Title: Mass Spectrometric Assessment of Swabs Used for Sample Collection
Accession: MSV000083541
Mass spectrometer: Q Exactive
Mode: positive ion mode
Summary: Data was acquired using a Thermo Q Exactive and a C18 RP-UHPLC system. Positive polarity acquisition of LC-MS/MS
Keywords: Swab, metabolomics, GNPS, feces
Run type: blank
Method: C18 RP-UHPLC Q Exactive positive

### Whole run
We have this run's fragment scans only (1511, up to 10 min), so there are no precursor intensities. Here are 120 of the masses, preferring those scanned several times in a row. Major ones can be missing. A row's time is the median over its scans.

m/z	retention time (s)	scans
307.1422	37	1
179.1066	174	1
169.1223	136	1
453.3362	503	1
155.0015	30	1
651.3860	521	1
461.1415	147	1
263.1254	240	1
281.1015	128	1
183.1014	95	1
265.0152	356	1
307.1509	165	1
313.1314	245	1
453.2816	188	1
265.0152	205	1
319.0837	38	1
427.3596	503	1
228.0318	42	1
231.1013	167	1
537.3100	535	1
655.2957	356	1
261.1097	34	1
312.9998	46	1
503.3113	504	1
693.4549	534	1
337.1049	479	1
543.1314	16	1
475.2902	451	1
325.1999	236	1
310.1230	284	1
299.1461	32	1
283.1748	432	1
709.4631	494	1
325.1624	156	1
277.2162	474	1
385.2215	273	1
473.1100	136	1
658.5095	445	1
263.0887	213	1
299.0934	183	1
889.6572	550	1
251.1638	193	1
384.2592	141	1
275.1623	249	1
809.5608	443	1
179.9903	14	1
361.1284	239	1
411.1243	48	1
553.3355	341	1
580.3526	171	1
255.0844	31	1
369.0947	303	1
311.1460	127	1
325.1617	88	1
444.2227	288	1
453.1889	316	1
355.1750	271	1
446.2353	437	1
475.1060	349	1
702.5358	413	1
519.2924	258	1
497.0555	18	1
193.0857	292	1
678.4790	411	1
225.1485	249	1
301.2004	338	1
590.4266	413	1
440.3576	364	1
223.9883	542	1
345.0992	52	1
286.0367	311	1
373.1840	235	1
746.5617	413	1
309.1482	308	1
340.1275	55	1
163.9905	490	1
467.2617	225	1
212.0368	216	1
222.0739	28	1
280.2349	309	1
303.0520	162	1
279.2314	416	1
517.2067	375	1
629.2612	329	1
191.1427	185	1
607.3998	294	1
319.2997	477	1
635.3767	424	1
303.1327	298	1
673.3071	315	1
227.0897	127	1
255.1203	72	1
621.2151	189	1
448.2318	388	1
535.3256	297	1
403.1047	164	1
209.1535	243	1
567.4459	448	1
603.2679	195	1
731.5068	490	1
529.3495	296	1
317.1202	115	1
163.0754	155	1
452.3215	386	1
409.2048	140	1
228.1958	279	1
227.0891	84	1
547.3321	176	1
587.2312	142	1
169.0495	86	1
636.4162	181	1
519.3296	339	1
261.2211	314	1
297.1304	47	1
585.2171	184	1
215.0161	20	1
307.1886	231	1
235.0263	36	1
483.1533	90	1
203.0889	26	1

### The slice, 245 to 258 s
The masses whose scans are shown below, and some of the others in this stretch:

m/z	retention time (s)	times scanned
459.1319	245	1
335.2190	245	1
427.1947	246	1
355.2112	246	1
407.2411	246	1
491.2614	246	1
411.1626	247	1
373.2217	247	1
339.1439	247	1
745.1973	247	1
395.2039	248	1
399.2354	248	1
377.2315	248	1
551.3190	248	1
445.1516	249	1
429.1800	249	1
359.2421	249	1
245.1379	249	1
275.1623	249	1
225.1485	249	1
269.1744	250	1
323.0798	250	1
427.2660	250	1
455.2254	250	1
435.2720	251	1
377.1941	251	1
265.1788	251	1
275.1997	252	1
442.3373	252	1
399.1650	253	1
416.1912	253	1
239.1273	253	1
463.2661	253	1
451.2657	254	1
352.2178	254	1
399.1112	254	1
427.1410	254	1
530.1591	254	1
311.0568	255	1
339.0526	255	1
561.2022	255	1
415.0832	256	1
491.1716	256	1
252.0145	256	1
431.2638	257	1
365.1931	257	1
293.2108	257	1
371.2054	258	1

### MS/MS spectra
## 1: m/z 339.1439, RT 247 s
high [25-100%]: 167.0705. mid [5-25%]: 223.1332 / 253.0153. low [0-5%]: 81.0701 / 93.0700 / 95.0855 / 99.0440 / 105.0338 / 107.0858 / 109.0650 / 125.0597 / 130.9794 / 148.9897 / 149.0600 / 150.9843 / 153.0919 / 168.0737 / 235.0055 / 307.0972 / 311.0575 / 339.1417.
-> Ranked ion formulas (unconfirmed): C17H23O7+, score 0.38.

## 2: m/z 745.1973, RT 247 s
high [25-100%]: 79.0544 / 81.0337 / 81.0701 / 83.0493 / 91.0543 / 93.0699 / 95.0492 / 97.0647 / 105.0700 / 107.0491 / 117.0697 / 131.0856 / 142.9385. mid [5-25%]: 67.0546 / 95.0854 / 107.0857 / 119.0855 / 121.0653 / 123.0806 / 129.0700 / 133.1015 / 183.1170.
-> Ranked ion formulas (unconfirmed): C35H37O18+, score 0.83. The first would be C35H36O18 as [M+H]+. Assuming C35H37O18+: peaks explained: 183.1170 C14H15+, 133.1015 C10H13+, 131.0856 C10H11+, 129.0700 C10H9+, 123.0806 C8H11O+, 121.0653 C8H9O+, 119.0855 C9H11+, 117.0697 C9H9+, 107.0857 C8H11+, 107.0491 C7H7O+, 105.0700 C8H9+, 97.0647 C6H9O+, 95.0854 C7H11+, 95.0492 C6H7O+, 93.0699 C7H9+, 91.0543 C7H7+, 83.0493 C5H7O+, 81.0701 C6H9+, 81.0337 C5H5O+, 79.0544 C6H7+, 67.0546 C5H7+.

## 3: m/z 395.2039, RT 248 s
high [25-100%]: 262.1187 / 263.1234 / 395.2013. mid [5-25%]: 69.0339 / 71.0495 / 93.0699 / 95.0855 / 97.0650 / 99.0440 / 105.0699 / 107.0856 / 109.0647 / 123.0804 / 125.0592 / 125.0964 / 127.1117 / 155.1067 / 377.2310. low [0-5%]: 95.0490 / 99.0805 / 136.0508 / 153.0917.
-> Fragments with one fitting formula: 155.1067 C9H15O2+, 125.0964 C8H13O+, 107.0856 C8H11+, 105.0699 C8H9+, 97.0650 C6H9O+, 95.0855 C7H11+, 93.0699 C7H9+, 71.0495 C4H7O+, 69.0339 C4H5O+.

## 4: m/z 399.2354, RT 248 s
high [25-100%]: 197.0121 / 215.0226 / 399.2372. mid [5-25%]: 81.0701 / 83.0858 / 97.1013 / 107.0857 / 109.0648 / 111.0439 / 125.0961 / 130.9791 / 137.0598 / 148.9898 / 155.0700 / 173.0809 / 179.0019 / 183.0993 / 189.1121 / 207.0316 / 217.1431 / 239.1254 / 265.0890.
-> Tentative composition C19H36NaO7+. (p = 0.84).
Peak assignments: 81.0701 = C6H9+; 83.0858 = C6H11+; 97.1013 = C7H13+; 107.0857 = C8H11+; 109.0648 = C7H9O+; 111.0439 = C6H7O2+; 125.0961 = C8H13O+; 137.0598 = C8H9O2+; 155.0700 = C8H11O3+; 173.0809 = C8H13O4+; 183.0993 = C8H16NaO3+; 189.1121 = C9H17O4+; 217.1431 = C11H21O4+ loss of C8H15NaO3; 239.1254 = C11H20NaO4+ loss of C8H16O3; 399.2372 = precursor

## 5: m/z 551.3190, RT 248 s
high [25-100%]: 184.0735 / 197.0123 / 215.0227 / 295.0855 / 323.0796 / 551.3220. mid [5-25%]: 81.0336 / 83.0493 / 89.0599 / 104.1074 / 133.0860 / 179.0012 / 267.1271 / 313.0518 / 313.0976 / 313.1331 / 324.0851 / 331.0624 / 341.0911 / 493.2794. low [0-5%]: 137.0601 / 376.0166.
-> Fragments with one fitting formula: 133.0860 C6H13O3+, 104.1074 C5H14NO+, 89.0599 C4H9O2+, 83.0493 C5H7O+, 81.0336 C5H5O+.

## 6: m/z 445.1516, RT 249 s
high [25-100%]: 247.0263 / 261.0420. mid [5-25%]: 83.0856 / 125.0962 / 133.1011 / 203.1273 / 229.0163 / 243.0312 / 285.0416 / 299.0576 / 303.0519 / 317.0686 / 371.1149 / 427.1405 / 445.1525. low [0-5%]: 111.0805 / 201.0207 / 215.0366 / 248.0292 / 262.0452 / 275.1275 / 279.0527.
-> Fragments with one fitting formula: 133.1011 C10H13+, 125.0962 C8H13O+, 83.0856 C6H11+. Ranked ion formulas (unconfirmed): C20H29O9S+, score 0.21.

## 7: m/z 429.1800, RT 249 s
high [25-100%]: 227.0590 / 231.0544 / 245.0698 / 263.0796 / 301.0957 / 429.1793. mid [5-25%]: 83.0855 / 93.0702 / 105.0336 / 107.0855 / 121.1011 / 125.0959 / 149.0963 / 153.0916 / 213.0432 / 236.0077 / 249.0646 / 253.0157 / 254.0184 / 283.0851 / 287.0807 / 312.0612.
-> Fragments with one fitting formula: 153.0916 C9H13O2+, 149.0963 C10H13O+, 121.1011 C9H13+, 107.0855 C8H11+, 93.0702 C7H9+, 83.0855 C6H11+. Ranked ion formulas (unconfirmed): C18H29N4O6S+, score 0.10.

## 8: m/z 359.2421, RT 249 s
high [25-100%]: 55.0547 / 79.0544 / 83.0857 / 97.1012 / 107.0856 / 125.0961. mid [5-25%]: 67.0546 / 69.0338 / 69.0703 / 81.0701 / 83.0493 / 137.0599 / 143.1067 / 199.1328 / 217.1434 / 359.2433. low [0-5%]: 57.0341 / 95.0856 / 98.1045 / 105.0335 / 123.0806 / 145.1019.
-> Tentative composition C19H35O6+. Another ion of the same compound would help confirm this. (p = 0.62).
Peak assignments: 55.0547 = C4H7+; 67.0546 = C5H7+; 69.0338 = C4H5O+; 69.0703 = C5H9+; 79.0544 = C6H7+; 81.0701 = C6H9+; 83.0493 = C5H7O+; 83.0857 = C6H11+; 95.0856 = C7H11+; 97.1012 = C7H13+; 107.0856 = C8H11+; 125.0961 = C8H13O+; 137.0599 = C8H9O2+; 143.1067 = C8H15O2+; 199.1328 = C11H19O3+ loss of C8H16O3; 217.1434 = C11H21O4+ loss of C8H14O2; 359.2433 = precursor

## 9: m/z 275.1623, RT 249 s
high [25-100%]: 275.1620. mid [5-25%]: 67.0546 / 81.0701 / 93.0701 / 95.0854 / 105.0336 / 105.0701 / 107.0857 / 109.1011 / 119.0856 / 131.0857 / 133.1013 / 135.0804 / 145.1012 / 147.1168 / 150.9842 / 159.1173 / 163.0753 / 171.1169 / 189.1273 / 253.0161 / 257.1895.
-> Fragments with one fitting formula: 171.1169 C13H15+, 147.1168 C11H15+, 145.1012 C11H13+, 133.1013 C10H13+, 119.0856 C9H11+, 109.1011 C8H13+, 107.0857 C8H11+, 105.0701 C8H9+, 95.0854 C7H11+, 93.0701 C7H9+, 81.0701 C6H9+, 67.0546 C5H7+. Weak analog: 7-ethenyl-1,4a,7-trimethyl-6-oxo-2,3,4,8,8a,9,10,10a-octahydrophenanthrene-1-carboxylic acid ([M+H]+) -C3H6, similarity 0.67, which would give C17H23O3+.

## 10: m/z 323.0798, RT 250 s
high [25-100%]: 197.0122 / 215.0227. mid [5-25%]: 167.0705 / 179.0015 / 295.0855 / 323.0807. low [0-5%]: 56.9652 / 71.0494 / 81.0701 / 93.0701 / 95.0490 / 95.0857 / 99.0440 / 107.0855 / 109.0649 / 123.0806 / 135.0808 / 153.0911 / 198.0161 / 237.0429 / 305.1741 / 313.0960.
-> Likely metal adduct ion. (p = 0.71)

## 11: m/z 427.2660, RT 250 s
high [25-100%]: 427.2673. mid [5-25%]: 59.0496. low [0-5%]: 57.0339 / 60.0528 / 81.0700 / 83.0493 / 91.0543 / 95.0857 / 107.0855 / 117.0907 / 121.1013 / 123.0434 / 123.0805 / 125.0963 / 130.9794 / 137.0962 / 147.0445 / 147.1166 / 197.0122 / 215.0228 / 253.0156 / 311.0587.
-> Fragments with one fitting formula: 147.1166 C11H15+, 125.0963 C8H13O+, 123.0805 C8H11O+, 121.1013 C9H13+, 107.0855 C8H11+, 95.0857 C7H11+, 83.0493 C5H7O+, 81.0700 C6H9+, 59.0496 C3H7O+, 57.0339 C3H5O+.

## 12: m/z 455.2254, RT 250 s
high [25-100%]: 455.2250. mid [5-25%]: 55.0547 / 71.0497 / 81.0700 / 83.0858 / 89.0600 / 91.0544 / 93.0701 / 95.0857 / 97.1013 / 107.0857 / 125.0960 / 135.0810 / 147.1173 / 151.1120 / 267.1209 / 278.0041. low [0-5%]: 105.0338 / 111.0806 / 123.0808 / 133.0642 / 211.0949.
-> Tentative composition C21H36NaO9+. Another ion of the same compound would help confirm this. (p = 0.55).
Peak assignments: 55.0547 = C4H7+; 71.0497 = C4H7O+; 81.0700 = C6H9+; 83.0858 = C6H11+; 89.0600 = C4H9O2+; 91.0544 = C7H7+; 93.0701 = C7H9+; 95.0857 = C7H11+; 97.1013 = C7H13+; 105.0338 = C7H5O+; 107.0857 = C8H11+; 111.0806 = C7H11O+; 123.0808 = C8H11O+; 125.0960 = C8H13O+; 133.0642 = C9H9O+; 135.0810 = C9H11O+; 147.1173 = C11H15+; 151.1120 = C10H15O+; 211.0949 = C9H16NaO4+; 267.1209 = C12H20NaO5+ loss of C9H16O4; 455.2250 = precursor

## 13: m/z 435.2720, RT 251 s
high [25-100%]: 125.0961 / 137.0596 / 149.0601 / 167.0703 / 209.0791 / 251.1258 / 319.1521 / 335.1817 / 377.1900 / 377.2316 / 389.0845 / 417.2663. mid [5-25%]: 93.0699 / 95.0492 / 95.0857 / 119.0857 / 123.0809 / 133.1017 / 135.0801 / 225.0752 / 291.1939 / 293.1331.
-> Fragments with one fitting formula: 133.1017 C10H13+, 125.0961 C8H13O+, 123.0809 C8H11O+, 119.0857 C9H11+, 95.0857 C7H11+, 95.0492 C6H7O+, 93.0699 C7H9+. Ranked ion formulas (unconfirmed): C23H40NaO6+, score 0.11.

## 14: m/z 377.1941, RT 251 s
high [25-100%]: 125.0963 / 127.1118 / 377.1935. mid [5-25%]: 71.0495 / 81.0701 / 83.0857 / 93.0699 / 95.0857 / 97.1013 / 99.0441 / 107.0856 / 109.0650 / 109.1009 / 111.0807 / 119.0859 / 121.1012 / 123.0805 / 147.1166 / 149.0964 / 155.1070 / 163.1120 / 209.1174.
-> Tentative composition C19H30NaO6+. Another ion of the same compound would help confirm this. (p = 0.72).
Peak assignments: 71.0495 = C4H7O+; 81.0701 = C6H9+; 83.0857 = C6H11+; 93.0699 = C7H9+; 95.0857 = C7H11+; 97.1013 = C7H13+; 99.0441 = C5H7O2+; 107.0856 = C8H11+; 109.0650 = C7H9O+; 109.1009 = C8H13+; 111.0807 = C7H11O+; 119.0859 = C9H11+; 121.1012 = C9H13+; 123.0805 = C8H11O+; 125.0963 = C8H13O+; 127.1118 = C8H15O+; 147.1166 = C11H15+; 149.0964 = C10H13O+; 155.1070 = C9H15O2+; 163.1120 = C11H15O+; 209.1174 = C12H17O3+ loss of C7H13NaO3; 377.1935 = precursor

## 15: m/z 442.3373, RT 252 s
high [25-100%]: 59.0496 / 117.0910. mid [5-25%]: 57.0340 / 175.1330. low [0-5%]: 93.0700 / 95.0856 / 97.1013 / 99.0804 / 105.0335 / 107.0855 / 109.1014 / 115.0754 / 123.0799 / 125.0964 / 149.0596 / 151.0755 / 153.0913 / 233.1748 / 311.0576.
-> Likely PPG (7), CC(O)COC(C)COC(C)COC(C)COC(C)COC(C)COC(C)CO (C21H44O8, [M+NH4]+). (p = 0.85). Class: Organooxygen compounds.
Peak assignments: 57.0340 = C3H5O+; 59.0496 = C3H7O+; 117.0910 = C6H13O2+; 175.1330 = C9H19O3+
Candidates for C21H44O8 [M+NH4]+, with the chance of each: PPG (7), CC(O)COC(C)COC(C)COC(C)COC(C)COC(C)COC(C)CO, p=0.85; CC(O)COCC(C)OCC(C)OCC(C)OCC(C)OCC(C)OCC(C)O, p=0.03; not listed, p=0.12

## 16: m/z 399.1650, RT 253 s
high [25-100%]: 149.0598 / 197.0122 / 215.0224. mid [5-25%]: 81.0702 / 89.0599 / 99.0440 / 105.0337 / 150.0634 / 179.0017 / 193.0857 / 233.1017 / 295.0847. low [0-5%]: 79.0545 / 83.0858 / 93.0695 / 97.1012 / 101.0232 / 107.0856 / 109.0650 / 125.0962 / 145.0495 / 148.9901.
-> C19H27O9+; most likely C19H26O9 as [M+H]+. No structure assigned. (p = 0.87). Class: Benzene and substituted derivatives. A better scan would help confirm this.
Peak assignments: 81.0702 = C6H9+; 89.0599 = C4H9O2+; 99.0440 = C5H7O2+; 105.0337 = C7H5O+; 109.0650 = C7H9O+; 125.0962 = C8H13O+; 149.0598 = C9H9O2+; 193.0857 = C11H13O3+; 233.1017 = C10H17O6+ loss of C9H10O3
Candidates for C19H26O9 [M+H]+, with the chance of each: O=C(CCC(=O)OCCOCCOC(=O)c1ccccc1)OCCOCCO (in silico), p=0.10; O=C(O)CCC(=O)OCCOCCOCCOCCOC(=O)c1ccccc1 (in silico), p=0.03; not listed, p=0.87

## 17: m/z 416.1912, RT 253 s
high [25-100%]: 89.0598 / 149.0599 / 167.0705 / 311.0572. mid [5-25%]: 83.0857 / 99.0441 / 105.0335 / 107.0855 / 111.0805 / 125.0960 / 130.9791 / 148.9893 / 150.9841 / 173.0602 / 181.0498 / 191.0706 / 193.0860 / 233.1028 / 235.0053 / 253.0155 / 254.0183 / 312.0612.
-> Elutes with scan 16, and the two masses fit one molecule, C19H26O9, as [M+H]+ there and [M+NH4]+ here. That would make the ion C19H30NO9+.
Peak assignments: 83.0857 = C6H11+; 89.0598 = C4H9O2+; 99.0441 = C5H7O2+; 105.0335 = C7H5O+; 107.0855 = C8H11+; 111.0805 = C7H11O+; 125.0960 = C8H13O+; 149.0599 = C9H9O2+; 167.0705 = C9H11O3+; 173.0602 = C11H9O2+; 181.0498 = C9H9O4+; 191.0706 = C11H11O3+; 193.0860 = C11H13O3+; 233.1028 = C10H17O6+ loss of C9H13NO3

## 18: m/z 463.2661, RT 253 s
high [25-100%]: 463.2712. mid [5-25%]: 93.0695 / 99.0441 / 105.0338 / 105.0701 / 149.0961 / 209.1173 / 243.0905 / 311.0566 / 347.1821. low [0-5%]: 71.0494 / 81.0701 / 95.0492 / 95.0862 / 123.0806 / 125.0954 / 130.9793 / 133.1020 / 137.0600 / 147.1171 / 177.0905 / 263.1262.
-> Comes out with scan 15, and the two masses fit one molecule, C21H44O8, as [M+NH4]+ there and [M+K]+ here. Going by this scan only: Fragments with one fitting formula: 147.1171 C11H15+, 133.1020 C10H13+, 123.0806 C8H11O+, 105.0701 C8H9+, 99.0441 C5H7O2+, 95.0862 C7H11+, 95.0492 C6H7O+, 93.0695 C7H9+, 81.0701 C6H9+, 71.0494 C4H7O+.

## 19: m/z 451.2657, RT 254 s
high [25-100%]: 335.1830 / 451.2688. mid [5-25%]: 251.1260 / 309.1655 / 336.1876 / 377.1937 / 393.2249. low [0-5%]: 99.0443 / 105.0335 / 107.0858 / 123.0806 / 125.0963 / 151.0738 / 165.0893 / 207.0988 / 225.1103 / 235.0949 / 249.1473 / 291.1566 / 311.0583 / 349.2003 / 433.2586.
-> C23H40NaO7+; most likely C23H40O7 as [M+Na]+. No structure assigned. A better scan would help confirm this. (p = 0.81).
Peak assignments: 99.0443 = C5H7O2+; 107.0858 = C8H11+; 123.0806 = C8H11O+; 151.0738 = C7H12NaO2+; 235.0949 = C11H16NaO4+; 251.1260 = C12H20NaO4+; 335.1830 = C17H28NaO5+ loss of C6H12O2; 377.1937 = C19H30NaO6+ loss of C4H10O; 393.2249 = C20H34NaO6+ loss of C3H6O; 451.2688 = precursor

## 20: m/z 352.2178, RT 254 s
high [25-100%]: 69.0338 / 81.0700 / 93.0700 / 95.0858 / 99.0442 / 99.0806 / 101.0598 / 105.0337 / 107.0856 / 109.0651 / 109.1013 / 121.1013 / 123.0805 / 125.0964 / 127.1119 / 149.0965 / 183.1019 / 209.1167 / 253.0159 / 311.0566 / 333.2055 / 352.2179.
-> Fragments with one fitting formula: 149.0965 C10H13O+, 127.1119 C8H15O+, 125.0964 C8H13O+, 123.0805 C8H11O+, 121.1013 C9H13+, 109.1013 C8H13+, 109.0651 C7H9O+, 107.0856 C8H11+, 101.0598 C5H9O2+, 99.0806 C6H11O+, 99.0442 C5H7O2+, 95.0858 C7H11+, 93.0700 C7H9+, 81.0700 C6H9+, 69.0338 C4H5O+.

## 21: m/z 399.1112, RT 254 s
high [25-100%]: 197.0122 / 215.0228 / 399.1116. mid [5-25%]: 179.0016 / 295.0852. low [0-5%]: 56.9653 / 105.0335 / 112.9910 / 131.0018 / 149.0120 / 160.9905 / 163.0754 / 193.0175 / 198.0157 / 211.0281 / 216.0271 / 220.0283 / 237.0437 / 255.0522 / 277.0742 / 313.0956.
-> Ranked ion formulas (unconfirmed): C18H23O8S+, score 0.19.

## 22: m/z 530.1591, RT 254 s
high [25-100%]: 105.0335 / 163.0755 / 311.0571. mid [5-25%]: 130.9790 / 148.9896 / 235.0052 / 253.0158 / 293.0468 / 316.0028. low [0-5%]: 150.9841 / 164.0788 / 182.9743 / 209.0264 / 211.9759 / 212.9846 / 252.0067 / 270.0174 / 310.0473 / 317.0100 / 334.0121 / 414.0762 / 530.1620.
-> Ranked ion formulas (unconfirmed): C25H28N3O8S+, score 0.09.

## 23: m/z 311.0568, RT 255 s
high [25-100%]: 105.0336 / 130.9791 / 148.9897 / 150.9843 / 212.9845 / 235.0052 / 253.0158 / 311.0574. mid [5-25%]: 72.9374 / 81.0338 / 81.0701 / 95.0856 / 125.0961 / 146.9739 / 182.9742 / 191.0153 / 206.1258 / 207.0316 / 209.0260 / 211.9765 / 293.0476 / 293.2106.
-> Neutral losses: H2O to 293.0476. Fragments with one fitting formula: 125.0961 C8H13O+, 95.0856 C7H11+, 81.0701 C6H9+, 81.0338 C5H5O+.

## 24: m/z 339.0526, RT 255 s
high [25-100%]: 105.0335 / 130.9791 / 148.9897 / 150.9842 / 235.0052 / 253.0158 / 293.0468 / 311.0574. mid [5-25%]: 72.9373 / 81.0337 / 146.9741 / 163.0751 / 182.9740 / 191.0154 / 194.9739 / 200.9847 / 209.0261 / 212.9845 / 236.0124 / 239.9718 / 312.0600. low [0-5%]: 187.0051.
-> Likely iron adduct ion: FeC14H19O6+. (p = 0.56)

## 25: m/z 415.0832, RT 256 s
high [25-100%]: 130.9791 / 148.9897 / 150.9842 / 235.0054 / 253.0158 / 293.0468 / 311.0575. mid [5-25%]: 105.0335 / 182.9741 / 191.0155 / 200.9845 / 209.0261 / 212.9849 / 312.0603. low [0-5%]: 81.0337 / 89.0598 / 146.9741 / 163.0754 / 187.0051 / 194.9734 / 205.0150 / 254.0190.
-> Likely iron adduct ion: FeC17H26NO5Cl+. (p = 0.63)

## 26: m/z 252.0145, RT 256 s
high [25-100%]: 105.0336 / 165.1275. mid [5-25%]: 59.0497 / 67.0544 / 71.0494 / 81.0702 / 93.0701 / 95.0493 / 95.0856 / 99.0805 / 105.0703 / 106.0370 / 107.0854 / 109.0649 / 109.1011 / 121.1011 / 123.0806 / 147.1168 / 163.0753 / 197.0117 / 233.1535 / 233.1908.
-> Not annotated.

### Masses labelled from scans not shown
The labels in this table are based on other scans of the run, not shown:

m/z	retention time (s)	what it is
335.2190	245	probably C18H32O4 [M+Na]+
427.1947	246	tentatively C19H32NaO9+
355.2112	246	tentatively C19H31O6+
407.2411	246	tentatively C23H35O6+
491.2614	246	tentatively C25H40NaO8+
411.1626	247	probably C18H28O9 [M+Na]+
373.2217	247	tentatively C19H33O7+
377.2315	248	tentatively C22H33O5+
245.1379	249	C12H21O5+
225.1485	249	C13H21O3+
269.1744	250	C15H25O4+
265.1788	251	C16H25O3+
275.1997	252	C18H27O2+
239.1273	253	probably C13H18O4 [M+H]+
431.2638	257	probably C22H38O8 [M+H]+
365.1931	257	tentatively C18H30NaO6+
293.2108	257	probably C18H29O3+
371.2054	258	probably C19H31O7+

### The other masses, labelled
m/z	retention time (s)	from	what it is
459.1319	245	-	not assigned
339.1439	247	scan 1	not assigned
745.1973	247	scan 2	not assigned
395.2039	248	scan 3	not assigned
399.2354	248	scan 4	tentatively C19H36NaO7+
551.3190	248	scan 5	not assigned
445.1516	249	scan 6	not assigned
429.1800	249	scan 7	not assigned
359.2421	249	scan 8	tentatively C19H35O6+
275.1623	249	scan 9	not assigned
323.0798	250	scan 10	probably a metal adduct ion
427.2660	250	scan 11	not assigned
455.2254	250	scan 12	tentatively C21H36NaO9+
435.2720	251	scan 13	not assigned
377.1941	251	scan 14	tentatively C19H30NaO6+
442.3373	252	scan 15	likely PPG (7), C21H44O8 [M+NH4]+, usually a lab contaminant
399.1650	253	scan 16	probably C19H26O9 [M+H]+
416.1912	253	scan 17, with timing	probably [M+NH4]+ of the molecule that gives 399.1650 (C19H26O9)
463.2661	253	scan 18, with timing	probably [M+K]+ of the molecule that gives 442.3373 (likely PPG (7)), usually a lab contaminant
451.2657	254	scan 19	probably C23H40O7 [M+Na]+
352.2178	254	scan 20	not assigned
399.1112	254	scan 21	not assigned
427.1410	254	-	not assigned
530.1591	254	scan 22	not assigned
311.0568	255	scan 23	not assigned
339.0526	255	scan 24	probably an iron adduct ion
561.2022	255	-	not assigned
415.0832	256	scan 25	probably an iron adduct ion
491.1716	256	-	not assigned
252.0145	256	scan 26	not assigned

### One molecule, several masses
- At 252 s, 2 masses probably come from one molecule, likely PPG (7) (C21H44O8), usually a lab contaminant: 442.3373 [M+NH4]+ and 463.2661 [M+K]+.
- At 253 s, 2 masses probably come from one molecule, C19H26O9: 399.1650 [M+H]+ and 416.1912 [M+NH4]+.